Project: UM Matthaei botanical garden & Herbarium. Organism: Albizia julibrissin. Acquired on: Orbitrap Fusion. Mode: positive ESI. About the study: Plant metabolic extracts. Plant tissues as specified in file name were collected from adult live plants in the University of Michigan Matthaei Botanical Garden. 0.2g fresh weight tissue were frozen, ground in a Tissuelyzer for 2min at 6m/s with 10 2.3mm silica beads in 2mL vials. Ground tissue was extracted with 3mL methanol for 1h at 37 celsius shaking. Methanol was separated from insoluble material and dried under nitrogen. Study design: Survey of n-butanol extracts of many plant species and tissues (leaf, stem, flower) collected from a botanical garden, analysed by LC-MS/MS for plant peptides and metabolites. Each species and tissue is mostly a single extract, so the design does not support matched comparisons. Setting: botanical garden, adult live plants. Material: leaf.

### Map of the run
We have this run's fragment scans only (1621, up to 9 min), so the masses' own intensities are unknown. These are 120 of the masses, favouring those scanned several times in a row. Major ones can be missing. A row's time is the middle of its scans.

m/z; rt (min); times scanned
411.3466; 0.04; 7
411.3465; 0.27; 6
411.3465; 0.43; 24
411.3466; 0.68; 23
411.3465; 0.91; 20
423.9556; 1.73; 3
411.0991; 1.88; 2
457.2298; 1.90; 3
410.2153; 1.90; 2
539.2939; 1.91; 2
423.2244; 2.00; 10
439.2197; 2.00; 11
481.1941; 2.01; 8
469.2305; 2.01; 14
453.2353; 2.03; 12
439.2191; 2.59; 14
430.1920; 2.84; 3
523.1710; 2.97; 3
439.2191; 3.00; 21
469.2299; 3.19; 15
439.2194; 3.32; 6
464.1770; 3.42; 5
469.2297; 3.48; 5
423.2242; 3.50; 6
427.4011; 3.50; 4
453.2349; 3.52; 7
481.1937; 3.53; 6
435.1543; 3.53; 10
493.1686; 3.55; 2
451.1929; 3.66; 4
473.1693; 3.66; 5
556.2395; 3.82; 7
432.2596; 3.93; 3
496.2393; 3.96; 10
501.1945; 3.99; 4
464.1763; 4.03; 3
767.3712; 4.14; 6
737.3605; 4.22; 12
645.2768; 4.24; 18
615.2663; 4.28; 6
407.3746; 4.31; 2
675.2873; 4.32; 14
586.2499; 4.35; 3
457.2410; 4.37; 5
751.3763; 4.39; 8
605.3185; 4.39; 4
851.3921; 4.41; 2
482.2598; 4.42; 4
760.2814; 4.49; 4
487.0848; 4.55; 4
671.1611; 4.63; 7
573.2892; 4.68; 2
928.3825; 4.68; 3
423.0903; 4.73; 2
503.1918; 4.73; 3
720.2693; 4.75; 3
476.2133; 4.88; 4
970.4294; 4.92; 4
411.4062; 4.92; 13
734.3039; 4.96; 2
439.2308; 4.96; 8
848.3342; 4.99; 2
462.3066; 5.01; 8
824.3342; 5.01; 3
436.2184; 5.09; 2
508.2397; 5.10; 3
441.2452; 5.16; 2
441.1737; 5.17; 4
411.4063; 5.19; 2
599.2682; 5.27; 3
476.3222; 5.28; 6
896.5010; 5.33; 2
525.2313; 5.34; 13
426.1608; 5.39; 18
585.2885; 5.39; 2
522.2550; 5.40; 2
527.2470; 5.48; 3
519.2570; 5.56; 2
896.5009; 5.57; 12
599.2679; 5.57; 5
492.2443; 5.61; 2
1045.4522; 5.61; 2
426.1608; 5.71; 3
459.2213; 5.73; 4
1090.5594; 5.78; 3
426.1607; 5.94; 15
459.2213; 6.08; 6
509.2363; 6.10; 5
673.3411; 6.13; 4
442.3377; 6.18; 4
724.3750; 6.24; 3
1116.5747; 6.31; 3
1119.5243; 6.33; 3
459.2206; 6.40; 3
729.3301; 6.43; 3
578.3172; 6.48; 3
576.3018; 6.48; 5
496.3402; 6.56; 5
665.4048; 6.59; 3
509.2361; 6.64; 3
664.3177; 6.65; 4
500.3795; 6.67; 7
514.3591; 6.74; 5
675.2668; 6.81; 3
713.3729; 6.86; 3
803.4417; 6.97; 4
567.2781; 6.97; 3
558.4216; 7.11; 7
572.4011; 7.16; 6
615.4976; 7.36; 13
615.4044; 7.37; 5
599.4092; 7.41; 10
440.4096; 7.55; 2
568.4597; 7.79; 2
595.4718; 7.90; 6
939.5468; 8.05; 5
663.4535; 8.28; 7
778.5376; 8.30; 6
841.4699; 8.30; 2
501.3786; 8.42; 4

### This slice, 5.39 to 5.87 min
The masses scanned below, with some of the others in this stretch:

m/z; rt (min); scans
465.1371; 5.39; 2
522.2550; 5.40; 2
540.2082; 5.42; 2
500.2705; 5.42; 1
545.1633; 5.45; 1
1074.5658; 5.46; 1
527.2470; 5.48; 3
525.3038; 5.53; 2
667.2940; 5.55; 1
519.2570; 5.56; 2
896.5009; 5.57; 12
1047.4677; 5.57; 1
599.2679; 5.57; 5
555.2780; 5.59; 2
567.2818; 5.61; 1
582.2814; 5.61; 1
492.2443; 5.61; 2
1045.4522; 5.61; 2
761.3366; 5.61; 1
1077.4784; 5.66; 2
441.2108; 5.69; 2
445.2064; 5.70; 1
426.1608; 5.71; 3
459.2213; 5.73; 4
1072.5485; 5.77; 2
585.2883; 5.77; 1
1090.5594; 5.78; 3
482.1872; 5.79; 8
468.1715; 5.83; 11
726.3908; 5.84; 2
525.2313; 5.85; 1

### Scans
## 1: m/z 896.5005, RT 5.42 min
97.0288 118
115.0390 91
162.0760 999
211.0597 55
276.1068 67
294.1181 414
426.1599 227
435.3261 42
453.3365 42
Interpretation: Tentative composition C46H74NO16+. Confidence 0.84.
Peak formulas, by exact mass: 97.0288 = C5H5O2+; 115.0390 = C5H7O3+; 162.0760 = C6H12NO4+; 211.0597 = C10H11O5+; 294.1181 = C11H20NO8+; 426.1599 = C16H28NO12+; 435.3261 = C30H43O2+; 453.3365 = C30H45O3+

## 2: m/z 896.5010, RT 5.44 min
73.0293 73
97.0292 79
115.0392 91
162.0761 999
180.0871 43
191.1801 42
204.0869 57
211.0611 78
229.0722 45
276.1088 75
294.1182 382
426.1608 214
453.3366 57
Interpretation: Tentative composition C46H74NO16+. Confidence 0.84. Class: Prenol lipids.
Peak formulas, by exact mass: 73.0293 = C3H5O2+; 97.0292 = C5H5O2+; 115.0392 = C5H7O3+; 162.0761 = C6H12NO4+; 180.0871 = C6H14NO5+; 191.1801 = C14H23+; 204.0869 = C8H14NO5+; 211.0611 = C10H11O5+; 229.0722 = C10H13O6+; 276.1088 = C11H18NO7+; 294.1182 = C11H20NO8+; 426.1608 = C16H28NO12+; 453.3366 = C30H45O3+

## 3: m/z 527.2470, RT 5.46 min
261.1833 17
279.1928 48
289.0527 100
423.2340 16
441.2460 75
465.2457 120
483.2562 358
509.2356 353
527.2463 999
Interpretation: Ion C24H40NaO11+, likely [M+Na]+ of C24H40O11; structure open. Confidence 0.74.
Peak formulas, by exact mass: 261.1833 = C15H26NaO2+; 279.1928 = C15H28NaO3+; 289.0527 = C9H14NaO9+; 441.2460 = C21H38NaO8+ (C3H2O3 lost); 465.2457 = C23H38NaO8+ (CH2O3 lost); 483.2562 = C23H40NaO9+ (CO2 lost); 509.2356 = C24H38NaO10+ (H2O lost); 527.2463 = C24H40NaO11+ (precursor)

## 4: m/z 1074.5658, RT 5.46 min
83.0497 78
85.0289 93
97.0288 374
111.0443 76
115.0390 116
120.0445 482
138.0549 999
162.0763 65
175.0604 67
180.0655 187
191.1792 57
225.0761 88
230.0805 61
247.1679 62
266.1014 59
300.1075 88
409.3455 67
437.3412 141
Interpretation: By mass alone: 115.0390 C5H7O3+, 111.0443 C6H7O2+, 97.0288 C5H5O2+, 85.0289 C4H5O2+, 83.0497 C5H7O+. No confident formula. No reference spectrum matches.

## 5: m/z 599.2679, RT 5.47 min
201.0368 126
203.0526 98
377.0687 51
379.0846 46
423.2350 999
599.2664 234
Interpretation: Ion C27H44NaO13+, likely [M+Na]+ of C27H44O13; structure open. Confidence 0.98.
Peak formulas, by exact mass: 201.0368 = C6H10NaO6+; 203.0526 = C6H12NaO6+; 377.0687 = C12H18NaO12+; 379.0846 = C12H20NaO12+; 423.2350 = C21H36NaO7+ (C6H8O6 lost); 599.2664 = C27H44NaO13+ (precursor)

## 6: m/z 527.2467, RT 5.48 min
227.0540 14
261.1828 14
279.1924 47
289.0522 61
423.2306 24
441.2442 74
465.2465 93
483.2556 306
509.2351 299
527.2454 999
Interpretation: Ion C24H40NaO11+, likely [M+Na]+ of C24H40O11; structure open. Confidence 0.74.
Peak formulas, by exact mass: 227.0540 = C8H12NaO6+; 261.1828 = C15H26NaO2+; 279.1924 = C15H28NaO3+; 289.0522 = C9H14NaO9+; 465.2465 = C23H38NaO8+ (CH2O3 lost); 483.2556 = C23H40NaO9+ (CO2 lost); 509.2351 = C24H38NaO10+ (H2O lost); 527.2454 = C24H40NaO11+ (precursor)

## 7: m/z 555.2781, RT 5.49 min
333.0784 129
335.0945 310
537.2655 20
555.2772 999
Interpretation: Tentative composition C26H44NaO11+. Confidence 0.84.
Peak formulas, by exact mass: 333.0784 = C11H18NaO10+; 335.0945 = C11H20NaO10+; 537.2655 = C26H42NaO10+ (H2O lost); 555.2772 = C26H44NaO11+ (precursor)

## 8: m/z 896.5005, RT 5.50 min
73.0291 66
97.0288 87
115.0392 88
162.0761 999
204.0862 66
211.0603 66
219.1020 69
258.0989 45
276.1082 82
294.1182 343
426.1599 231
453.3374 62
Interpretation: Tentative composition C46H74NO16+. Confidence 0.84. Class: Prenol lipids.
Peak formulas, by exact mass: 73.0291 = C3H5O2+; 97.0288 = C5H5O2+; 115.0392 = C5H7O3+; 162.0761 = C6H12NO4+; 204.0862 = C8H14NO5+; 211.0603 = C10H11O5+; 219.1020 = C13H15O3+; 258.0989 = C11H16NO6+; 276.1082 = C11H18NO7+; 294.1182 = C11H20NO8+; 426.1599 = C16H28NO12+; 453.3374 = C30H45O3+

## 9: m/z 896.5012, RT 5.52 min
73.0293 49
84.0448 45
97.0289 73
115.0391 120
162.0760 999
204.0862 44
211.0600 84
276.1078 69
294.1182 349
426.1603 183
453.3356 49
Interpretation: Tentative composition C46H74NO16+. Confidence 0.84. Class: Prenol lipids.
Peak formulas, by exact mass: 73.0293 = C3H5O2+; 84.0448 = C4H6NO+; 97.0289 = C5H5O2+; 115.0391 = C5H7O3+; 162.0760 = C6H12NO4+; 204.0862 = C8H14NO5+; 211.0600 = C10H11O5+; 276.1078 = C11H18NO7+; 294.1182 = C11H20NO8+; 426.1603 = C16H28NO12+; 453.3356 = C30H45O3+

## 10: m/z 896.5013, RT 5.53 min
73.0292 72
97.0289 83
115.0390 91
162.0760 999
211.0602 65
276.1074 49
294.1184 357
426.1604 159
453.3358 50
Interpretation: Ion C46H74NO16+, likely [M+H]+ of C46H73NO16; structure open. Confidence 0.82. Class: Prenol lipids.
Peak formulas, by exact mass: 73.0292 = C3H5O2+; 97.0289 = C5H5O2+; 115.0390 = C5H7O3+; 162.0760 = C6H12NO4+; 211.0602 = C10H11O5+; 276.1074 = C11H18NO7+; 294.1184 = C11H20NO8+; 426.1604 = C16H28NO12+; 453.3358 = C30H45O3+
Ranked candidates for C46H73NO16 [M+H]+: CC1(C)CC2C3=CCC4C5(C)CCC(OC6OC(COC7OCC(O)C(O)C7OC7OCC(O)C(O)C7O)C(O)C(O)C6N)C(C)(C)C5CCC4(C)C3(C)CC(O)C23CC1OC3=O (in silico), p=0.16; not listed, p=0.84

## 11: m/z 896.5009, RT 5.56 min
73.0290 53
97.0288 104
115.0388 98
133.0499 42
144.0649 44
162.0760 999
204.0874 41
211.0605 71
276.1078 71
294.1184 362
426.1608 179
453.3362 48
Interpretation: Tentative composition C46H74NO16+. Confidence 0.84.
Peak formulas, by exact mass: 73.0290 = C3H5O2+; 97.0288 = C5H5O2+; 115.0388 = C5H7O3+; 133.0499 = C5H9O4+; 144.0649 = C6H10NO3+; 162.0760 = C6H12NO4+; 204.0874 = C8H14NO5+; 211.0605 = C10H11O5+; 276.1078 = C11H18NO7+; 294.1184 = C11H20NO8+; 426.1608 = C16H28NO12+; 453.3362 = C30H45O3+

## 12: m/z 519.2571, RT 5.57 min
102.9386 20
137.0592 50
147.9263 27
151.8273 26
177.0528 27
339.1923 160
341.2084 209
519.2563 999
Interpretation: Tentative composition C26H40NaO9+. Confidence 0.54.
Peak formulas, by exact mass: 137.0592 = C8H9O2+; 177.0528 = C8H10NaO3+; 339.1923 = C20H28NaO3+ (C6H12O6 lost); 341.2084 = C20H30NaO3+ (C6H10O6 lost); 519.2563 = C26H40NaO9+ (precursor)
Ranked candidates for C26H40O9 [M+Na]+: CC(=O)OC1(C)CC(=O)C2C(C(C(C)C)CC(O)C2(C)OC(C)=O)C2OC1CCC2(C)OC(C)=O, p=0.11; not listed, p=0.89

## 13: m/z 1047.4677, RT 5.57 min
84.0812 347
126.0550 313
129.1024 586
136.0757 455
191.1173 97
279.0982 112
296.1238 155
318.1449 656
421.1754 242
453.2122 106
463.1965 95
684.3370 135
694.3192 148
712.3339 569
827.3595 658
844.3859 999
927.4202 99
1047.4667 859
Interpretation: By mass alone: 84.0812 C5H10N+. No confident formula. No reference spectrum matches.

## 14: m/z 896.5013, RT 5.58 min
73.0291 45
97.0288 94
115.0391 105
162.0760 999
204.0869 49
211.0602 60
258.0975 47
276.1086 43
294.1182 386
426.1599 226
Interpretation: Tentative composition C46H74NO16+. Confidence 0.84. Class: Prenol lipids.
Peak formulas, by exact mass: 73.0291 = C3H5O2+; 97.0288 = C5H5O2+; 115.0391 = C5H7O3+; 162.0760 = C6H12NO4+; 204.0869 = C8H14NO5+; 211.0602 = C10H11O5+; 258.0975 = C11H16NO6+; 276.1086 = C11H18NO7+; 294.1182 = C11H20NO8+; 426.1599 = C16H28NO12+

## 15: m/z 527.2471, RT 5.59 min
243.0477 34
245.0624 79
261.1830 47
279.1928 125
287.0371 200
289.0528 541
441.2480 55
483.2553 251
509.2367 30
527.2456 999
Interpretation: Ion C24H40NaO11+, likely [M+Na]+ of C24H40O11; structure open. Confidence 0.88.
Peak formulas, by exact mass: 243.0477 = C8H12NaO7+; 261.1830 = C15H26NaO2+; 279.1928 = C15H28NaO3+; 287.0371 = C9H12NaO9+; 289.0528 = C9H14NaO9+; 441.2480 = C21H38NaO8+ (C3H2O3 lost); 483.2553 = C23H40NaO9+ (CO2 lost); 509.2367 = C24H38NaO10+ (H2O lost); 527.2456 = C24H40NaO11+ (precursor)

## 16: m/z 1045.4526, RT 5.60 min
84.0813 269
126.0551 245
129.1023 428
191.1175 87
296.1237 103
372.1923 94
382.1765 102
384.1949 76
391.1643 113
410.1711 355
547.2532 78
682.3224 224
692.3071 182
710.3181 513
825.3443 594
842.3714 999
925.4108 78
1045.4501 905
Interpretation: By mass alone: 84.0813 C5H10N+. No confident formula. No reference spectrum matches.

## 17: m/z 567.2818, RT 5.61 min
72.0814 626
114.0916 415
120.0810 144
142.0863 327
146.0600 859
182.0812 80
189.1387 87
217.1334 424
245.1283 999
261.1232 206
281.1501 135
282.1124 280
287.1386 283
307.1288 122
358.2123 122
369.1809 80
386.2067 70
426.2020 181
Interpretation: Ion C30H39N4O7+, likely [M+H]+ of C30H38N4O7; structure open. Confidence 0.83.
Peak formulas, by exact mass: 72.0814 = C4H10N+; 114.0916 = C6H12NO+; 120.0810 = C8H10N+; 142.0863 = C7H12NO2+; 146.0600 = C9H8NO+; 182.0812 = C9H12NO3+; 189.1387 = C12H17N2+; 217.1334 = C13H17N2O+; 245.1283 = C14H17N2O2+; 261.1232 = C14H17N2O3+; 281.1501 = C14H21N2O4+; 282.1124 = C17H16NO3+; 287.1386 = C16H19N2O3+; 307.1288 = C15H19N2O5+; 358.2123 = C20H28N3O3+; 369.1809 = C21H25N2O4+ (C9H14N2O3 lost); 386.2067 = C21H28N3O4+ (C9H11NO3 lost); 426.2020 = C23H28N3O5+ (C7H11NO2 lost)

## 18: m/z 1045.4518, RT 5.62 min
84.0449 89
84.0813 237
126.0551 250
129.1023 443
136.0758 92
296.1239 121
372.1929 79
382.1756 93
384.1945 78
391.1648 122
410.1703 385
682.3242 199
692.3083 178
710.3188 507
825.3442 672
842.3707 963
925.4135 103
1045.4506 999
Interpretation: Mass differences fit C8H13NO5 to 842.3707. By mass alone: 84.0813 C5H10N+, 84.0449 C4H6NO+. No confident formula. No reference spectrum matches.

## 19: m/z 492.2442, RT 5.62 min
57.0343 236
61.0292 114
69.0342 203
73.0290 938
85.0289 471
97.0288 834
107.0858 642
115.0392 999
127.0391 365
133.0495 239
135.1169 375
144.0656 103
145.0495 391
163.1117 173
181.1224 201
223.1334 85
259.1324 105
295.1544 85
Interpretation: Ion C22H38NO11+, likely [M+NH4]+ of C22H34O11; structure open. Confidence 0.99.
Peak formulas, by exact mass: 57.0343 = C3H5O+; 61.0292 = C2H5O2+; 69.0342 = C4H5O+; 73.0290 = C3H5O2+; 85.0289 = C4H5O2+; 97.0288 = C5H5O2+; 107.0858 = C8H11+; 115.0392 = C5H7O3+; 127.0391 = C6H7O3+; 133.0495 = C5H9O4+; 135.1169 = C10H15+; 145.0495 = C6H9O4+; 163.1117 = C11H15O+; 181.1224 = C11H17O2+; 223.1334 = C13H19O3+; 259.1324 = C16H19O3+; 295.1544 = C16H23O5+ (C6H15NO6 lost)

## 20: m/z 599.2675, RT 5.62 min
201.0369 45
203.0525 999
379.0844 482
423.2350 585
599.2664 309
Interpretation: Ion C27H44NaO13+, likely [M+Na]+ of C27H44O13; structure open. Confidence 0.98.
Peak formulas, by exact mass: 201.0369 = C6H10NaO6+; 203.0525 = C6H12NaO6+; 379.0844 = C12H20NaO12+; 423.2350 = C21H36NaO7+ (C6H8O6 lost); 599.2664 = C27H44NaO13+ (precursor)

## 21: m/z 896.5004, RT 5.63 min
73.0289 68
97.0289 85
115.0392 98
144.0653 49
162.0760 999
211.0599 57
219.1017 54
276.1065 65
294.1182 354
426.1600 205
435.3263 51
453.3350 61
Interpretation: Tentative composition C46H74NO16+. Confidence 0.84. Class: Prenol lipids.
Peak formulas, by exact mass: 73.0289 = C3H5O2+; 97.0289 = C5H5O2+; 115.0392 = C5H7O3+; 144.0653 = C6H10NO3+; 162.0760 = C6H12NO4+; 211.0599 = C10H11O5+; 219.1017 = C13H15O3+; 294.1182 = C11H20NO8+; 426.1600 = C16H28NO12+; 435.3263 = C30H43O2+

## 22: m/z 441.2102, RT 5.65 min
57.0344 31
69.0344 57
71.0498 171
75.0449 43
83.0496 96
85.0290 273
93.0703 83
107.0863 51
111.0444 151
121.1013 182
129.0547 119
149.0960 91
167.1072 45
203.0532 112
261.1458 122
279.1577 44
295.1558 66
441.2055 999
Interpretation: Mass differences fit C6H10O5 to 279.1577. By mass alone: 121.1013 C9H13+, 111.0444 C6H7O2+, 107.0863 C8H11+, 93.0703 C7H9+, 85.0290 C4H5O2+, 83.0496 C5H7O+, 75.0449 C3H7O2+, 71.0498 C4H7O+, 69.0344 C4H5O+, 57.0344 C3H5O+. Candidate ion formulas, none certain: C20H34NaO9+, score 0.20. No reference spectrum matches.

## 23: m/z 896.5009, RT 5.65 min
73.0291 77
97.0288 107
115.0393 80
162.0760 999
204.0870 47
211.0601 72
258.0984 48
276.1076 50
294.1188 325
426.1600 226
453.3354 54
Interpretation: Tentative composition C46H74NO16+. Confidence 0.84.
Peak formulas, by exact mass: 73.0291 = C3H5O2+; 97.0288 = C5H5O2+; 115.0393 = C5H7O3+; 162.0760 = C6H12NO4+; 204.0870 = C8H14NO5+; 211.0601 = C10H11O5+; 258.0984 = C11H16NO6+; 276.1076 = C11H18NO7+; 294.1188 = C11H20NO8+; 426.1600 = C16H28NO12+; 453.3354 = C30H45O3+

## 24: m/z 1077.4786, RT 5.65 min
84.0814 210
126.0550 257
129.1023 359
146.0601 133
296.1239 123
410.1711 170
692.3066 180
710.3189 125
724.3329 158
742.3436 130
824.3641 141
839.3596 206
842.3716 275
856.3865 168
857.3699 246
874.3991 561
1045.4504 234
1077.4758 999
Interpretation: Mass differences fit C8H13NO5 to 874.3991. By mass alone: 84.0814 C5H10N+. No confident formula. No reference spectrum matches.

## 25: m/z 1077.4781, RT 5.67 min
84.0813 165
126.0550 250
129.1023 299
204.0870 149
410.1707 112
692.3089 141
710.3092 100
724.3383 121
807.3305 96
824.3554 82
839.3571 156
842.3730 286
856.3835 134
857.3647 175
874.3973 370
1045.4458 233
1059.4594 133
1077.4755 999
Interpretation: Mass differences fit C8H13NO5 to 874.3973. By mass alone: 84.0813 C5H10N+. No confident formula. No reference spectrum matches.

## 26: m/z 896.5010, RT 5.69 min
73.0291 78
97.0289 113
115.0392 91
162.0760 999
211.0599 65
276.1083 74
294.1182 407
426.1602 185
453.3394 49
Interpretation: Tentative composition C46H74NO16+. Confidence 0.84. Class: Prenol lipids.
Peak formulas, by exact mass: 73.0291 = C3H5O2+; 97.0289 = C5H5O2+; 115.0392 = C5H7O3+; 162.0760 = C6H12NO4+; 211.0599 = C10H11O5+; 276.1083 = C11H18NO7+; 294.1182 = C11H20NO8+; 426.1602 = C16H28NO12+

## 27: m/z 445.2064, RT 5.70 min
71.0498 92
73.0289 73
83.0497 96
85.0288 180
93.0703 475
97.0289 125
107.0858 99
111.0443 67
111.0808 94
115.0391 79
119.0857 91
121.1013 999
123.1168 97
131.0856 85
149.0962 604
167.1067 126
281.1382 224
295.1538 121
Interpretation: Composition C21H33O10+; not identified further. Confidence 0.97.
Peak formulas, by exact mass: 71.0498 = C4H7O+; 73.0289 = C3H5O2+; 83.0497 = C5H7O+; 85.0288 = C4H5O2+; 93.0703 = C7H9+; 97.0289 = C5H5O2+; 107.0858 = C8H11+; 111.0443 = C6H7O2+; 111.0808 = C7H11O+; 115.0391 = C5H7O3+; 119.0857 = C9H11+; 121.1013 = C9H13+; 123.1168 = C9H15+; 131.0856 = C10H11+; 149.0962 = C10H13O+; 167.1067 = C10H15O2+; 281.1382 = C15H21O5+ (C6H12O5 lost); 295.1538 = C16H23O5+ (C5H10O5 lost)

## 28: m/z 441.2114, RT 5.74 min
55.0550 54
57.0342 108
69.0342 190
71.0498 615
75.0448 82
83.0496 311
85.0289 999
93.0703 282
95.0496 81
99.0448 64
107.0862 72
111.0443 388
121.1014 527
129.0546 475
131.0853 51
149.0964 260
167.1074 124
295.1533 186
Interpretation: Composition C22H33O9+; not identified further. Confidence 0.98.
Peak formulas, by exact mass: 55.0550 = C4H7+; 57.0342 = C3H5O+; 69.0342 = C4H5O+; 71.0498 = C4H7O+; 75.0448 = C3H7O2+; 83.0496 = C5H7O+; 85.0289 = C4H5O2+; 93.0703 = C7H9+; 95.0496 = C6H7O+; 99.0448 = C5H7O2+; 107.0862 = C8H11+; 111.0443 = C6H7O2+; 121.1014 = C9H13+; 129.0546 = C6H9O3+; 131.0853 = C10H11+; 149.0964 = C10H13O+; 167.1074 = C10H15O2+; 295.1533 = C16H23O5+ (C6H10O4 lost)

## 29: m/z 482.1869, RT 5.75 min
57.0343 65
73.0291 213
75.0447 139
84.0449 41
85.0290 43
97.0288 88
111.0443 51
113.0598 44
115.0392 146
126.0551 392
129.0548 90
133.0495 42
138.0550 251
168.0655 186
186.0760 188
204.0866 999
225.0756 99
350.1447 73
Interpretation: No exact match. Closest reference: Glycan Le-A Trisaccharide, CC(=O)NC1C(O)OC(CO)C(OC2OC(C)C(O)C(O)C2O)C1OC1OC(CO)C(O)C(O)C1O ([M+H-H2O]+ 512.1974), shifted by -30.0106 (-CH2O). Ion formula C19H32NO13+. The link is tentative.
Peak formulas, by exact mass: 97.0288 = C5H5O2+; 111.0443 = C6H7O2+; 115.0392 = C5H7O3+; 126.0551 = C6H8NO2+; 138.0550 = C7H8NO2+; 168.0655 = C8H10NO3+; 186.0760 = C8H12NO4+; 204.0866 = C8H14NO5+

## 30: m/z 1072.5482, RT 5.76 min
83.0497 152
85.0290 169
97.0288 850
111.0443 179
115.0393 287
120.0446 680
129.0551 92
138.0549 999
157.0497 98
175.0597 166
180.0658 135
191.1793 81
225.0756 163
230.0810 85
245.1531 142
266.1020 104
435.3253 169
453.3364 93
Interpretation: Tentative composition C56H82NO19+. This ion alone may not settle the call. Confidence 0.77.
Peak formulas, by exact mass: 83.0497 = C5H7O+; 85.0290 = C4H5O2+; 97.0288 = C5H5O2+; 111.0443 = C6H7O2+; 115.0393 = C5H7O3+; 120.0446 = C7H6NO+; 129.0551 = C6H9O3+; 138.0549 = C7H8NO2+; 157.0497 = C7H9O4+; 175.0597 = C7H11O5+; 180.0658 = C9H10NO3+; 191.1793 = C14H23+; 225.0756 = C11H13O5+; 230.0810 = C13H12NO3+; 245.1531 = C16H21O2+; 266.1020 = C13H16NO5+; 435.3253 = C30H43O2+; 453.3364 = C30H45O3+

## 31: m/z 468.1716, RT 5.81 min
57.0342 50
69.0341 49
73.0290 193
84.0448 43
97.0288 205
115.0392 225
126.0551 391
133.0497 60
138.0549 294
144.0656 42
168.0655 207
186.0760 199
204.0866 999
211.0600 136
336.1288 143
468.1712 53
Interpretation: Composition C18H30NO13+; not identified further. Confidence 0.97. Class: Organooxygen compounds.
Peak formulas, by exact mass: 57.0342 = C3H5O+; 69.0341 = C4H5O+; 73.0290 = C3H5O2+; 84.0448 = C4H6NO+; 97.0288 = C5H5O2+; 115.0392 = C5H7O3+; 126.0551 = C6H8NO2+; 133.0497 = C5H9O4+; 138.0549 = C7H8NO2+; 144.0656 = C6H10NO3+; 168.0655 = C8H10NO3+; 186.0760 = C8H12NO4+; 204.0866 = C8H14NO5+; 211.0600 = C10H11O5+; 336.1288 = C13H22NO9+ (C5H8O4 lost); 468.1712 = C18H30NO13+ (precursor)

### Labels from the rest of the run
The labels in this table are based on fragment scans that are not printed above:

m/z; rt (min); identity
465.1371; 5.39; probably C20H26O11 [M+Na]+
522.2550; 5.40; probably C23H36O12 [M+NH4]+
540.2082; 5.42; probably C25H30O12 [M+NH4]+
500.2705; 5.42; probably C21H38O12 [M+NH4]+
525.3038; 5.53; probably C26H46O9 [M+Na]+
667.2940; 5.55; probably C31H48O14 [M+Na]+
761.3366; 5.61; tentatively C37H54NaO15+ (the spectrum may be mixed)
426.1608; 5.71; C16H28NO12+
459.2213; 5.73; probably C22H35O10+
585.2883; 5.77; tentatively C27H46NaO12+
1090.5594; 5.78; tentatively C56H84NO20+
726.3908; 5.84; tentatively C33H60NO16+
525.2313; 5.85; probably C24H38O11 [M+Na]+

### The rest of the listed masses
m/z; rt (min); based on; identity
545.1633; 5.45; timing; probably [M+Na]+ of the molecule that gives 540.2082 (C25H30O12)
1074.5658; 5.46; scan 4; unlabelled
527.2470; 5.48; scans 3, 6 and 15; probably C24H40O11 [M+Na]+
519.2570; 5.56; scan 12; tentatively C26H40NaO9+
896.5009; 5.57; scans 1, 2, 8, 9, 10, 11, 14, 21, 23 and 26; probably C46H73NO16 [M+H]+
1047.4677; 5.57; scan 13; unlabelled
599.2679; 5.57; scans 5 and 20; probably C27H44O13 [M+Na]+
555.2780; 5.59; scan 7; tentatively C26H44NaO11+
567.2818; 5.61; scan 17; probably C30H38N4O7 [M+H]+
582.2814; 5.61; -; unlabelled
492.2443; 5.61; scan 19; probably C22H34O11 [M+NH4]+
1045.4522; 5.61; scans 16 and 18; unlabelled
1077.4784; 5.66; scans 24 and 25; unlabelled
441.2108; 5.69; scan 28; C22H33O9+
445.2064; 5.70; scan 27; C21H33O10+
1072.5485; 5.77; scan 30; tentatively C56H82NO19+
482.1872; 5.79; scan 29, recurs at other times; C19H32NO13+ (perhaps background, or a peak's tail)
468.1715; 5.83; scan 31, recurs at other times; C18H30NO13+ (perhaps background, or a peak's tail)

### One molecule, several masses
- At 5.42 min, 2 masses probably come from one molecule, C25H30O12: 540.2082 [M+NH4]+ and 545.1633 [M+Na]+.